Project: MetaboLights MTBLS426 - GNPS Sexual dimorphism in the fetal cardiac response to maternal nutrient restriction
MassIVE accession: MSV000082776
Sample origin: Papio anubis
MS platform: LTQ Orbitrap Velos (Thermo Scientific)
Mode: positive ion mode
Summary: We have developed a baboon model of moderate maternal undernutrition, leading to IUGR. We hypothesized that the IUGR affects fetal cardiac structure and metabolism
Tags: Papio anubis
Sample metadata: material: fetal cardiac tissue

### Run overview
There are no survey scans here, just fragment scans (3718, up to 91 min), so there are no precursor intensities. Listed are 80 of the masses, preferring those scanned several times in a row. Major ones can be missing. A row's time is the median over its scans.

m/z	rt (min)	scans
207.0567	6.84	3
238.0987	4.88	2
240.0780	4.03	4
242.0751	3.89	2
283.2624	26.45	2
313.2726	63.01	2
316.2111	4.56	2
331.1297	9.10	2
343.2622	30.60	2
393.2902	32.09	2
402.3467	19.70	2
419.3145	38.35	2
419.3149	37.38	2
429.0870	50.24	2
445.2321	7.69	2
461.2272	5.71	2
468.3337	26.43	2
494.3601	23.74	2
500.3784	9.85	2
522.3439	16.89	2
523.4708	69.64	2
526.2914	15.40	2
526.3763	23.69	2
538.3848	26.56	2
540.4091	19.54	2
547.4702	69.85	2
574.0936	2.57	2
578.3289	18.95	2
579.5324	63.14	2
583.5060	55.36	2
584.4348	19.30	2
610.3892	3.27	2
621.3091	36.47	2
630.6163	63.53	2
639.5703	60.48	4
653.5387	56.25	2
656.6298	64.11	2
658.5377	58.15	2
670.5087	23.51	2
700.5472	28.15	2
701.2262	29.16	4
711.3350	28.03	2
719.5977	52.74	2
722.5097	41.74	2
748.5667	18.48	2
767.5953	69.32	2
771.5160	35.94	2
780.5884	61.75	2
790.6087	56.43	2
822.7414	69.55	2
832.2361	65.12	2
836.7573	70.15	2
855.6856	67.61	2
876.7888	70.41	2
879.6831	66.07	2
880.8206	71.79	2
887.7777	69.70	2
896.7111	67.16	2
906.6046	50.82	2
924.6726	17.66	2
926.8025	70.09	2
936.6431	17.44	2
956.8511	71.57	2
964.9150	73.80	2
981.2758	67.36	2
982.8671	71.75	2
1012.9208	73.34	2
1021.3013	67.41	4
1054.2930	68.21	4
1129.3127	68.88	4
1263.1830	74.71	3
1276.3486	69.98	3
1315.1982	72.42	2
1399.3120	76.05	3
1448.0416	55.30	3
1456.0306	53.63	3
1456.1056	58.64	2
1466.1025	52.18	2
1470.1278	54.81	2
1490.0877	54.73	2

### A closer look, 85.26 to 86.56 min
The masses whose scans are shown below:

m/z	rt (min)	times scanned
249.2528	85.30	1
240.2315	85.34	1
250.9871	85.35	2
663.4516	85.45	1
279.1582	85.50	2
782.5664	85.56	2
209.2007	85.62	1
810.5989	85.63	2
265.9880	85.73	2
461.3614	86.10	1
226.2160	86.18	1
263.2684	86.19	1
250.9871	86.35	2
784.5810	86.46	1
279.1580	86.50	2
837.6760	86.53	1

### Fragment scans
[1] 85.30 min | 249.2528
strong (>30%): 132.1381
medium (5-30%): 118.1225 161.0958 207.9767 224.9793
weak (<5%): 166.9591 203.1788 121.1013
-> Fragments with one fitting formula: 132.1381 C7H18NO+, 118.1225 C6H16NO+.

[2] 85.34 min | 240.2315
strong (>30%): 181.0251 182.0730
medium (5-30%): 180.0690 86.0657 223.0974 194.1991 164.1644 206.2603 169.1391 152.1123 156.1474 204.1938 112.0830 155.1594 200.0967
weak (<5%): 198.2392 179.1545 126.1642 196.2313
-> Best ion formula, uncertain: C15H30NO+. Some main peaks are unassigned, so the spectrum may be mixed.

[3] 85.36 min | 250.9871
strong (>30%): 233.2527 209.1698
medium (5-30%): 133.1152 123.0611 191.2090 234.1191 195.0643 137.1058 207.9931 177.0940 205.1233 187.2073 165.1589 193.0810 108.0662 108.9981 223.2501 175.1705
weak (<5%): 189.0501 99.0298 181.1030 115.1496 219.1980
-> Likely inorganic or metal-containing ion. A better scan would help confirm this.

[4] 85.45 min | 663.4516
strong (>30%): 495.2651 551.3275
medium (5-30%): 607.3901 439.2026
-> [M+H]+ of C42H63O4P, probably Tris(2,4-di-tert-butylphenyl)phosphate, CC(C)(C)c1ccc(OP(=O)(Oc2ccc(C(C)(C)C)cc2C(C)(C)C)Oc2ccc(C(C)(C)C)cc2C(C)(C)C)c(C(C)(C)C)c1. Likely class: Organic phosphoric acids and derivatives.
Fragment ions:
- 439.2026 = C26H32O4P+
- 495.2651 = C30H40O4P+
- 551.3275 = C34H48O4P+
- 607.3901 = C38H56O4P+
Chance of each structure for C42H63O4P [M+H]+:
- Tris(2,4-di-tert-butylphenyl)phosphate, CC(C)(C)c1ccc(OP(=O)(Oc2ccc(C(C)(C)C)cc2C(C)(C)C)Oc2ccc(C(C)(C)C)cc2C(C)(C)C)c(C(C)(C)C)c1 (80%)
- tris(3,5-ditert-butylphenyl) phosphate, CC(C)(C)c1cc(OP(=O)(Oc2cc(C(C)(C)C)cc(C(C)(C)C)c2)Oc2cc(C(C)(C)C)cc(C(C)(C)C)c2)cc(C(C)(C)C)c1 (4%)
- none of these (16%)

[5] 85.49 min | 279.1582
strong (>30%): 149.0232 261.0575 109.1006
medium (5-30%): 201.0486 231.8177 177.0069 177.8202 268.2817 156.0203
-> Likely formula C16H22O4 ([M+H]+, ion C16H23O4+).

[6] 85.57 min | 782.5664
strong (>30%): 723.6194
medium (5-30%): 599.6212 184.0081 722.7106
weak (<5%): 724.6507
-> Best ion formula, uncertain: C44H81NO8P+. Some main peaks are unassigned, so the spectrum may be mixed.

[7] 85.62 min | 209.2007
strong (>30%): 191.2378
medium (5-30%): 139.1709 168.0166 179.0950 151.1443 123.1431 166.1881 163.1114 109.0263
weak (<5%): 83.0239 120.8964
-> The ion is C13H25N2+. A better scan would help confirm this. Some main peaks are unassigned, so the spectrum may be mixed.

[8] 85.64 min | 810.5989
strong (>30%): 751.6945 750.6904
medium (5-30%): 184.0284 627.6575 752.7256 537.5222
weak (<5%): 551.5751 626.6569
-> The ion is C46H85NO8P+. A better scan would help confirm this. Some main peaks are unassigned, so the spectrum may be mixed.

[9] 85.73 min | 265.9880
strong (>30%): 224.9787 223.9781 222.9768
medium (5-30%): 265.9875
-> Likely inorganic or metal-containing ion.

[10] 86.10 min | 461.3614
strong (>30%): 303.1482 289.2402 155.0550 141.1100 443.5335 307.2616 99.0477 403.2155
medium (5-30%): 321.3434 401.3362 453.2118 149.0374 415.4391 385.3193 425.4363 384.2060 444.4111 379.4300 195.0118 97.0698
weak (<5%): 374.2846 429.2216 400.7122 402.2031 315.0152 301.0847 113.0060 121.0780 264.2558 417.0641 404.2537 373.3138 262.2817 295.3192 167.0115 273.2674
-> Best ion formula, uncertain: C29H49O4+. A better scan would help confirm this. Some main peaks are unassigned, so the spectrum may be mixed.

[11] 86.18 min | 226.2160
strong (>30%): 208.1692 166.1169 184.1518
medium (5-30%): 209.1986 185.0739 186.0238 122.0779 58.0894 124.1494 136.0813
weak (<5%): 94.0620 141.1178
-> Best ion formula, uncertain: C14H28NO+. This ion alone may not settle the call. Some main peaks are unassigned, so the spectrum may be mixed.

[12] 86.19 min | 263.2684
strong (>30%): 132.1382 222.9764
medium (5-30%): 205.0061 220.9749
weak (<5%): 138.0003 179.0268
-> Best ion formula, uncertain: C14H35N2O2+.
Fragment ions:
- 132.1382 = C7H18NO+

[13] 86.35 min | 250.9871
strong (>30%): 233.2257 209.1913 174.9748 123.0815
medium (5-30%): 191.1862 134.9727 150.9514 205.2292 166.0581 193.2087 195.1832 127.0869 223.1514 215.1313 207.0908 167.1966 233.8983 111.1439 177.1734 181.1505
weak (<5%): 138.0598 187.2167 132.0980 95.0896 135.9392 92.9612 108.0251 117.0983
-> Likely inorganic or metal-containing ion. A better scan would help confirm this.

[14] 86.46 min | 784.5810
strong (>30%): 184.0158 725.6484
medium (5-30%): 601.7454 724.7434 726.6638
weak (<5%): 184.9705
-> Best ion formula, uncertain: C44H83NO8P+. A better scan would help confirm this.

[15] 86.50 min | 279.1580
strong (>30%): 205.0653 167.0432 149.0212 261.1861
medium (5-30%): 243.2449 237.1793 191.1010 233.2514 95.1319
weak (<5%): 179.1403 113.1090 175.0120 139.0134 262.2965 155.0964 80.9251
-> The ion is C16H23O4+. A better scan would help confirm this. Some main peaks are unassigned, so the spectrum may be mixed.

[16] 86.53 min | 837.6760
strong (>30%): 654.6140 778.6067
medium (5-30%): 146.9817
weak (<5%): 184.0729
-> Probably SM 42:1;O2, C47H95N2O6P, as [M+Na]+.
Fragment ions:
- 146.9817 = C2H5NaO4P+
- 778.6067 = C44H86NNaO6P+

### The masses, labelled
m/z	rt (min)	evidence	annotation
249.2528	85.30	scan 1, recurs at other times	unlabelled (perhaps background, or a peak's tail)
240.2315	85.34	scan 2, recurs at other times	tentatively C15H30NO+ (the spectrum may be mixed) (perhaps background, or a peak's tail)
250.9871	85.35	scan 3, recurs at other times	probably an inorganic or metal-containing ion (perhaps background, or a peak's tail)
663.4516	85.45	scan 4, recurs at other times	likely Tris(2,4-di-tert-butylphenyl)phosphate, C42H63O4P [M+H]+, usually a lab contaminant (perhaps background, or a peak's tail)
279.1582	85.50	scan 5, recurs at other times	probably C16H22O4 [M+H]+ (perhaps background, or a peak's tail)
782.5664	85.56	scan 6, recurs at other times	tentatively C44H81NO8P+ (the spectrum may be mixed) (perhaps background, or a peak's tail)
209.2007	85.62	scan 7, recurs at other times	probably C13H25N2+ (the spectrum may be mixed) (perhaps background, or a peak's tail)
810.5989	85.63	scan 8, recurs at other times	probably C46H85NO8P+ (the spectrum may be mixed) (perhaps background, or a peak's tail)
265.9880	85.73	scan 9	probably an inorganic or metal-containing ion
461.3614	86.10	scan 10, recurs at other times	tentatively C29H49O4+ (the spectrum may be mixed) (perhaps background, or a peak's tail)
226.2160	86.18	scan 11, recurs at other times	tentatively C14H28NO+ (the spectrum may be mixed) (perhaps background, or a peak's tail)
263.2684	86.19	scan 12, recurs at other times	tentatively C14H35N2O2+ (perhaps background, or a peak's tail)
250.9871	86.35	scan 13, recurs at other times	probably an inorganic or metal-containing ion (perhaps background, or a peak's tail)
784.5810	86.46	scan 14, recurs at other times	tentatively C44H83NO8P+ (perhaps background, or a peak's tail)
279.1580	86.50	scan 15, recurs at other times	probably C16H23O4+ (the spectrum may be mixed) (perhaps background, or a peak's tail)
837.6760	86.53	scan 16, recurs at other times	likely SM 42:1;O2, C47H95N2O6P [M+Na]+ (perhaps background, or a peak's tail)